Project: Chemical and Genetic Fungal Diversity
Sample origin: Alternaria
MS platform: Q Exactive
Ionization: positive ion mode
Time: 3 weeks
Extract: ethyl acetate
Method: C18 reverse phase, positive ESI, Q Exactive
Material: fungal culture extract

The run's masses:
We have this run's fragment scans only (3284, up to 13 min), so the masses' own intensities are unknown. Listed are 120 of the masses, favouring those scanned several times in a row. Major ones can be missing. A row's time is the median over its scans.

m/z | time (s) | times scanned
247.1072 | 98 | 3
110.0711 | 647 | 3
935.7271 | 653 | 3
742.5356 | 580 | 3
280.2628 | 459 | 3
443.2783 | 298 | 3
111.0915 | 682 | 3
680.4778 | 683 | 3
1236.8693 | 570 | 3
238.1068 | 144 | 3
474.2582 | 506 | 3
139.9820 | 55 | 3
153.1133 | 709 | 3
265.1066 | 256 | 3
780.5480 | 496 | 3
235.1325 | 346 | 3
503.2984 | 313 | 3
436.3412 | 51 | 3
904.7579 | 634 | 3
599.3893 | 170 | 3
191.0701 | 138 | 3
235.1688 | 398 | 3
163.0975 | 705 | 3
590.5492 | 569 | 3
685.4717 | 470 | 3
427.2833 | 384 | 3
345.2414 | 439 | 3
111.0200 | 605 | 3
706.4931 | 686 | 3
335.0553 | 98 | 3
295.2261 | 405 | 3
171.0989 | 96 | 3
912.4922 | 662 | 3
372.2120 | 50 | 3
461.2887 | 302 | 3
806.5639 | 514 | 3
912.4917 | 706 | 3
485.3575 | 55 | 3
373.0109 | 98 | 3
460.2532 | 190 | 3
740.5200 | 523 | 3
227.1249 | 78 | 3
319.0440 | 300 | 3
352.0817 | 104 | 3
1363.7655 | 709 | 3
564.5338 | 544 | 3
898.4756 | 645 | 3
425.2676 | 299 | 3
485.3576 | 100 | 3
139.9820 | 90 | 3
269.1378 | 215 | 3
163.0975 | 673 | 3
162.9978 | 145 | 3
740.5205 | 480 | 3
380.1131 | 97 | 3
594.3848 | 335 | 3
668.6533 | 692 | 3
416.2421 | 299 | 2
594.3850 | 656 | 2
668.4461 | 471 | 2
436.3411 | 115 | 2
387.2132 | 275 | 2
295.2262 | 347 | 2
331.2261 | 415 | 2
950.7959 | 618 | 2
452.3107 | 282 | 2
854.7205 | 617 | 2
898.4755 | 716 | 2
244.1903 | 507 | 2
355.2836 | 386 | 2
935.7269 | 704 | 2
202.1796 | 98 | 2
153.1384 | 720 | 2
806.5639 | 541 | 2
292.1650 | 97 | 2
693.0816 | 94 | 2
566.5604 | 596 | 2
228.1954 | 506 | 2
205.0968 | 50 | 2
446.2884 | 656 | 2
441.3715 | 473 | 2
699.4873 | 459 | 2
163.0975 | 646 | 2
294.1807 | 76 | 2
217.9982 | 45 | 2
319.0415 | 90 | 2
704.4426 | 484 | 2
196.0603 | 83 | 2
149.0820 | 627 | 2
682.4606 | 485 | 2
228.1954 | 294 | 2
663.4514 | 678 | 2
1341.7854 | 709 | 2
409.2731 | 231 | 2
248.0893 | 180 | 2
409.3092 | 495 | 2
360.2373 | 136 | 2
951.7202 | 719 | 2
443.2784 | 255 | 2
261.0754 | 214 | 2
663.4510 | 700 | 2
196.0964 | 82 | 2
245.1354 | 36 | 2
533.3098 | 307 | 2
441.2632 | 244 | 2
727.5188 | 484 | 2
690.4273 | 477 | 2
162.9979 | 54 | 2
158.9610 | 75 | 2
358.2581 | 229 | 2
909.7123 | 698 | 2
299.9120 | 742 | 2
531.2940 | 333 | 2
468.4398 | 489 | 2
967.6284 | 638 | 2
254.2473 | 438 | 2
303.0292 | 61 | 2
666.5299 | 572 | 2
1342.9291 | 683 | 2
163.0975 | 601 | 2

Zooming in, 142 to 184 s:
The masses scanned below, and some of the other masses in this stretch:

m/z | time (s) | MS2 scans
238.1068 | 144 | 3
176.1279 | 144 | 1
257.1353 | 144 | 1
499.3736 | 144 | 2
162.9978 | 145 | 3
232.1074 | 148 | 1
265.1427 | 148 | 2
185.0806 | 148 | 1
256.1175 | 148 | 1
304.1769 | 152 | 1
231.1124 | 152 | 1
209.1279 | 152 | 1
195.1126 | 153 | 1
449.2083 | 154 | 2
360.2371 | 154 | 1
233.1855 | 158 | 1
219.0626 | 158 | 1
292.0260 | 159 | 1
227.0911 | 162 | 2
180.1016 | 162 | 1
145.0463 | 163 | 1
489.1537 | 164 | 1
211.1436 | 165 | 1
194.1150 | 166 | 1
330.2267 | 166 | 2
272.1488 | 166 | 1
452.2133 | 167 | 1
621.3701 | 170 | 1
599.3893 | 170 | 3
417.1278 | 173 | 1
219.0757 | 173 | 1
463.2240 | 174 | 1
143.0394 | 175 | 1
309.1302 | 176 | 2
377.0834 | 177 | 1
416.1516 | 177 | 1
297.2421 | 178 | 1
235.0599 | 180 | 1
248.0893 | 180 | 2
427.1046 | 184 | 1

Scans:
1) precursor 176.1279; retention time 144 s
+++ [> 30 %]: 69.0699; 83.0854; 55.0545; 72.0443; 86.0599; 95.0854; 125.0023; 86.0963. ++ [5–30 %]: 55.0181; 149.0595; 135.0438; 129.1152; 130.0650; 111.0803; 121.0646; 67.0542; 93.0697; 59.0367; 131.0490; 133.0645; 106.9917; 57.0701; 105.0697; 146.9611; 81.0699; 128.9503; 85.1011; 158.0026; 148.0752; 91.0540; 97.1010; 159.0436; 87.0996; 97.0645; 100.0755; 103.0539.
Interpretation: C8H18NO3+; most likely C8H17NO3 as [M+H]+. No structure assigned. Confidence 0.80.
Peaks: 111.0803 = C7H11O+; 105.0697 = C8H9+; 100.0755 = C5H10NO+; 97.1010 = C7H13+; 97.0645 = C6H9O+; 95.0854 = C7H11+; 93.0697 = C7H9+; 91.0540 = C7H7+; 86.0963 = C5H12N+; 86.0599 = C4H8NO+; 85.1011 = C6H13+; 83.0854 = C6H11+; 81.0699 = C6H9+; 72.0443 = C3H6NO+; 69.0699 = C5H9+; 67.0542 = C5H7+; 57.0701 = C4H9+; 55.0545 = C4H7+; 55.0181 = C3H3O+

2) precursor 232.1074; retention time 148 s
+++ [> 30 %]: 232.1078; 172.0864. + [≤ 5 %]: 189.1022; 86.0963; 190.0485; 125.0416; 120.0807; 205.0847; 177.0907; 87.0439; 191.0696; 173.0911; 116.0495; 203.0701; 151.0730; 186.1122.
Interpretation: C12H14N3O2+; most likely C12H13N3O2 as [M+H]+. No structure assigned. Confidence 0.83.
Peaks: 232.1078 = C12H14N3O2+ precursor; 189.1022 = C11H13N2O+; 177.0907 = C11H13O2+; 172.0864 = C10H10N3+; 120.0807 = C8H10N+; 116.0495 = C8H6N+; 87.0439 = C4H7O2+

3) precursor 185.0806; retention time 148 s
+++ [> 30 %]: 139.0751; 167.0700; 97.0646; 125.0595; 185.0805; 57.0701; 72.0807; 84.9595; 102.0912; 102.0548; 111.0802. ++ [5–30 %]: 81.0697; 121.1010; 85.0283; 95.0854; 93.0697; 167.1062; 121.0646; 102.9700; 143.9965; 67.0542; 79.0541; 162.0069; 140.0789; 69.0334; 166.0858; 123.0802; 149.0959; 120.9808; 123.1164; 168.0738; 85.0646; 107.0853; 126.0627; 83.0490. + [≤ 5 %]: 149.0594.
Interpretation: C9H13O4+; most likely C9H12O4 as [M+H]+. No structure assigned. Confidence 0.74.
Peaks: 185.0805 = C9H13O4+ precursor; 167.0700 = C9H11O3+; 149.0594 = C9H9O2+; 139.0751 = C8H11O2+; 125.0595 = C7H9O2+; 123.0802 = C8H11O+; 121.0646 = C8H9O+; 111.0802 = C7H11O+; 107.0853 = C8H11+; 97.0646 = C6H9O+; 95.0854 = C7H11+; 93.0697 = C7H9+; 85.0646 = C5H9O+; 85.0283 = C4H5O2+; 83.0490 = C5H7O+; 81.0697 = C6H9+; 79.0541 = C6H7+; 69.0334 = C4H5O+; 67.0542 = C5H7+; 57.0701 = C4H9+

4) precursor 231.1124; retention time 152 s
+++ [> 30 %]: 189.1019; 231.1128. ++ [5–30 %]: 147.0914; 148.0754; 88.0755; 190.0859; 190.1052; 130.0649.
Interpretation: C13H15N2O2+; most likely C13H14N2O2 as [M+H]+. No structure assigned. Confidence 0.94.
Peaks: 231.1128 = C13H15N2O2+ precursor; 190.0859 = C11H12NO2+; 189.1019 = C11H13N2O+; 148.0754 = C9H10NO+; 147.0914 = C9H11N2+; 130.0649 = C9H8N+; 88.0755 = C4H10NO+

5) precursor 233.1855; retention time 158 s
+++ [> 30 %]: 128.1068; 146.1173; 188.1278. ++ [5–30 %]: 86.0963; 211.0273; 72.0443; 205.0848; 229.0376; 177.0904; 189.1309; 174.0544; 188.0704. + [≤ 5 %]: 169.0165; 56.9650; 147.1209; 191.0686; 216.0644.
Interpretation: Composition C11H25N2O3+; not identified further. Confidence 0.97.
Peaks: 188.1278 = C9H18NO3+; 146.1173 = C7H16NO2+; 128.1068 = C7H14NO+; 86.0963 = C5H12N+; 72.0443 = C3H6NO+
Ranked candidates for C11H21NO3 [M+NH4]+: 7-(butanoylamino)heptanoic acid, CCCC(=O)NCCCCCCC(=O)O 0.18; other 0.82

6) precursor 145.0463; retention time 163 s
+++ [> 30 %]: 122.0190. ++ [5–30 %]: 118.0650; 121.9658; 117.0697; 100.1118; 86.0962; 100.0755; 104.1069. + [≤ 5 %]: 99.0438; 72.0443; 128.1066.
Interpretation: Unassigned.

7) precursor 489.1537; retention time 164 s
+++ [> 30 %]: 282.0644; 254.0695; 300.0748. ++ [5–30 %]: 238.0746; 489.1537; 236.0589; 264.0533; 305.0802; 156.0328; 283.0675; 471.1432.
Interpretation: Formula only (level 4): C19H18F2N10O4, [M+H]+.
Peaks: 489.1537 = C19H19F2N10O4+ precursor; 471.1432 = C19H17F2N10O3+; 238.0746 = C6H10F2N5O3+; 236.0589 = C6H8F2N5O3+

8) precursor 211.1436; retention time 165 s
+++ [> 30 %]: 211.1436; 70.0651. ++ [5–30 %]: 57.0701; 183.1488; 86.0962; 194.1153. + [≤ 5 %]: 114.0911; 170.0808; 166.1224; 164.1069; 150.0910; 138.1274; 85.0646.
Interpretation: Formula C11H18N2O2, ion [M+H]+. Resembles Cyclo(proline-leucine) (N1=C(O)C2CCCN2C(=O)C1CC(C)C) but not peak for peak; possibly an isomer. Compound class: Carboxylic acids and derivatives.
Peaks: 211.1436 = C11H19N2O2+ precursor; 183.1488 = C10H19N2O+; 166.1224 = C10H16NO+; 138.1274 = C9H16N+; 114.0911 = C6H12NO+; 86.0962 = C5H12N+; 70.0651 = C4H8N+

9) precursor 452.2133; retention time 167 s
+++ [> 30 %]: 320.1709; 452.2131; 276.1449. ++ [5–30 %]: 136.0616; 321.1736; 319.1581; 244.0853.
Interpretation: Mass differences fit C5H8O4 to 320.1709. By mass alone: 136.0616 C5H6N5+. Often a marker: 136.0616 (protonated adenine); isomers are possible.

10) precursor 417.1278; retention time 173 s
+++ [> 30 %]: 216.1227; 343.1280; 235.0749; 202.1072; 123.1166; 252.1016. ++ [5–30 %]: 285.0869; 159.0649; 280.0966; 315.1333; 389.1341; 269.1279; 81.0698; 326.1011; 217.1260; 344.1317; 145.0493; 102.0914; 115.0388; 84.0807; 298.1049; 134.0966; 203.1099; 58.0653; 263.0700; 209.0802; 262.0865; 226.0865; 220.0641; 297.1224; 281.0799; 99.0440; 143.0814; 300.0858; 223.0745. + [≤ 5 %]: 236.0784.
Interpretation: Composition C20H21N2O8+; not identified further. Confidence 0.93. Class: Carboxylic acids and derivatives.
Peaks: 389.1341 = C19H21N2O7+; 343.1280 = C18H19N2O5+; 326.1011 = C18H16NO5+; 315.1333 = C17H19N2O4+; 300.0858 = C16H14NO5+; 297.1224 = C17H17N2O3+; 285.0869 = C15H13N2O4+; 281.0799 = C17H13O4+; 280.0966 = C17H14NO3+; 269.1279 = C16H17N2O2+; 263.0700 = C17H11O3+; 262.0865 = C17H12NO2+; 252.1016 = C16H14NO2+; 235.0749 = C16H11O2+; 226.0865 = C14H12NO2+; 223.0745 = C15H11O2+; 209.0802 = C11H13O4+; 159.0649 = C7H11O4+; 145.0493 = C6H9O4+; 143.0814 = C6H11N2O2+; 134.0966 = C9H12N+; 123.1166 = C9H15+; 115.0388 = C5H7O3+; 102.0914 = C5H12NO+; 99.0440 = C5H7O2+; 84.0807 = C5H10N+; 81.0698 = C6H9+; 58.0653 = C3H8N+

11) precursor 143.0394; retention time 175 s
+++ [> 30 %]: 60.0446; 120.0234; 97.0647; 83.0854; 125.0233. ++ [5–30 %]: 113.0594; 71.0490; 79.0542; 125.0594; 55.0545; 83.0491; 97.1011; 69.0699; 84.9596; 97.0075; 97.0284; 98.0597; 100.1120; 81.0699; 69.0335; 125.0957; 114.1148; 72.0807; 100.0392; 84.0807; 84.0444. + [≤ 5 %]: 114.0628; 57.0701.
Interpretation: By mass alone: 98.0597 C5H8NO+, 97.0647 C6H9O+, 84.0444 C4H6NO+, 83.0491 C5H7O+, 81.0699 C6H9+, 79.0542 C6H7+, 71.0490 C4H7O+, 69.0699 C5H9+, 69.0335 C4H5O+.

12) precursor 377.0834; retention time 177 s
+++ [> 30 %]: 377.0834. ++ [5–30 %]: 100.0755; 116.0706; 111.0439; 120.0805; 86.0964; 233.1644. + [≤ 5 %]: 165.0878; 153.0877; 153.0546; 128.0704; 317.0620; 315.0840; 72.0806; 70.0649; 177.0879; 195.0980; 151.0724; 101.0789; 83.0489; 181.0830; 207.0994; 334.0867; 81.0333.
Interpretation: Mass differences fit C2H4O2 to 317.0620. By mass alone: 153.0546 C8H9O3+, 128.0704 C6H10NO2+, 120.0805 C8H10N+, 116.0706 C5H10NO2+, 111.0439 C6H7O2+, 100.0755 C5H10NO+, 86.0964 C5H12N+, 83.0489 C5H7O+, 72.0806 C4H10N+, 70.0649 C4H8N+. Often a marker: 120.0805 (phenylalanine immonium), 86.0964 (leucine or isoleucine immonium); isomers are possible.

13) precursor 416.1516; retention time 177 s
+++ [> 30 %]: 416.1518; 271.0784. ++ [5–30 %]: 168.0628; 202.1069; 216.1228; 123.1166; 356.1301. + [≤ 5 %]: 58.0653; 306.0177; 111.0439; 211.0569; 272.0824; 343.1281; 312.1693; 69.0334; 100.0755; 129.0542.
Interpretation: Tentative composition C16H27NNaO10+. Confidence 0.63.
Peaks: 416.1518 = C16H27NNaO10+ precursor; 356.1301 = C14H23NNaO8+; 271.0784 = C10H16NaO7+; 216.1228 = C10H18NO4+; 211.0569 = C8H12NaO5+; 202.1069 = C9H16NO4+; 168.0628 = C6H11NNaO3+; 129.0542 = C6H9O3+; 123.1166 = C9H15+; 111.0439 = C6H7O2+; 100.0755 = C5H10NO+; 69.0334 = C4H5O+; 58.0653 = C3H8N+

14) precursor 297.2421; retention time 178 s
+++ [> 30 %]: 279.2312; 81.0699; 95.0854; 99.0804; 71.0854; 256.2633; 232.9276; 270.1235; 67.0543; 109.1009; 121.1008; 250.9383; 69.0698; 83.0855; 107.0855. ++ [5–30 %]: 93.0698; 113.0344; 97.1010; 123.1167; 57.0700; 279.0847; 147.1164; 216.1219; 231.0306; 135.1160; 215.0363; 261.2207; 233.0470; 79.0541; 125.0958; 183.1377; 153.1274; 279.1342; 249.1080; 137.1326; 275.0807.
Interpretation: C18H32O3, [M+H]+: FA 18:2;O or an isomer (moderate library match). Only the carbons, unsaturation and extra oxygens of the chain are known. Belongs to fatty acid.
Peaks: 279.2312 = C18H31O2+; 261.2207 = C18H29O+; 153.1274 = C10H17O+; 147.1164 = C11H15+; 137.1326 = C10H17+; 135.1160 = C10H15+; 123.1167 = C9H15+; 121.1008 = C9H13+; 109.1009 = C8H13+; 107.0855 = C8H11+; 99.0804 = C6H11O+; 97.1010 = C7H13+; 95.0854 = C7H11+; 93.0698 = C7H9+; 83.0855 = C6H11+; 81.0699 = C6H9+; 79.0541 = C6H7+; 71.0854 = C5H11+; 69.0698 = C5H9+; 67.0543 = C5H7+; 57.0700 = C4H9+

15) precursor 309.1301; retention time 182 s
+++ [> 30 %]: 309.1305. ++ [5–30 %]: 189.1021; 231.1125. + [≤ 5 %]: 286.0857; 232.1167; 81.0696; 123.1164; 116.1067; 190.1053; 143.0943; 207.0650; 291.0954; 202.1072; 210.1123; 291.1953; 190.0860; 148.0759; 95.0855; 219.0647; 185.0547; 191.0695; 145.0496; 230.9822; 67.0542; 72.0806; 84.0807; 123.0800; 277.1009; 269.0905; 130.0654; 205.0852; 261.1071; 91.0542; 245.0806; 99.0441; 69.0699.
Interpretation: Tentative composition C14H22NaO6+. A better scan would help confirm this.

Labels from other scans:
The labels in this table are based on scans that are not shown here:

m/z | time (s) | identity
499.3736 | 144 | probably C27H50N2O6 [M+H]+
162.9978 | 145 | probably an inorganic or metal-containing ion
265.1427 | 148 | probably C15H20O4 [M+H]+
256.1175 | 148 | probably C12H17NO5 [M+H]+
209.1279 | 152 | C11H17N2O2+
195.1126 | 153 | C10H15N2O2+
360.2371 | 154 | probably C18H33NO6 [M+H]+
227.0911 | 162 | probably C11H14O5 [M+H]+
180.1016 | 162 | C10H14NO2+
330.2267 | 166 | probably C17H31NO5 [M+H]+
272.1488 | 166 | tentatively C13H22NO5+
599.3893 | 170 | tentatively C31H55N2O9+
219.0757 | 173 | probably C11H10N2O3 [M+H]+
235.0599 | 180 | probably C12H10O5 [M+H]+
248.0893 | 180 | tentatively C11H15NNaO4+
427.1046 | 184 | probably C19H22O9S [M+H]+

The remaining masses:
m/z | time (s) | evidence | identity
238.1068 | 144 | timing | probably [M+H-H2O]+ of the molecule that gives 256.1175 (C12H17NO5)
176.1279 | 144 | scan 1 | probably C8H17NO3 [M+H]+
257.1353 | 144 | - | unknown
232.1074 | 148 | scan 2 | probably C12H13N3O2 [M+H]+
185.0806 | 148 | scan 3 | probably C9H12O4 [M+H]+
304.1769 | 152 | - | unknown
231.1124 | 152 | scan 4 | probably C13H14N2O2 [M+H]+
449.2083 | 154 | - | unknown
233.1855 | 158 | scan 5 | C11H25N2O3+
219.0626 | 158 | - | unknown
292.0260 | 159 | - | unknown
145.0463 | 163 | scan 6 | unknown
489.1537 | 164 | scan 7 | probably C19H18F2N10O4 [M+H]+
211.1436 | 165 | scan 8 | tentatively Cyclo(proline-leucine) or an isomer, C11H18N2O2 [M+H]+
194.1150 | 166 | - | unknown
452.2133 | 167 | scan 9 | unknown
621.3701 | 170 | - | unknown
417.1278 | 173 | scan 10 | C20H21N2O8+
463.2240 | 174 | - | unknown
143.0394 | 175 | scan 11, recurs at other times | unknown (perhaps background, or a peak's tail)
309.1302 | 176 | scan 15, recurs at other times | tentatively C14H22NaO6+ (perhaps background, or a peak's tail)
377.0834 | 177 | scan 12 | unknown
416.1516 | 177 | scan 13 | tentatively C16H27NNaO10+
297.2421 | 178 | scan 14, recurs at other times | tentatively FA 18:2;O or an isomer, C18H32O3 [M+H]+ (perhaps background, or a peak's tail)

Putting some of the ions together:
- At 148 s, 2 masses probably come from one molecule, C12H17NO5: 256.1175 [M+H]+ and 238.1068 [M+H-H2O]+.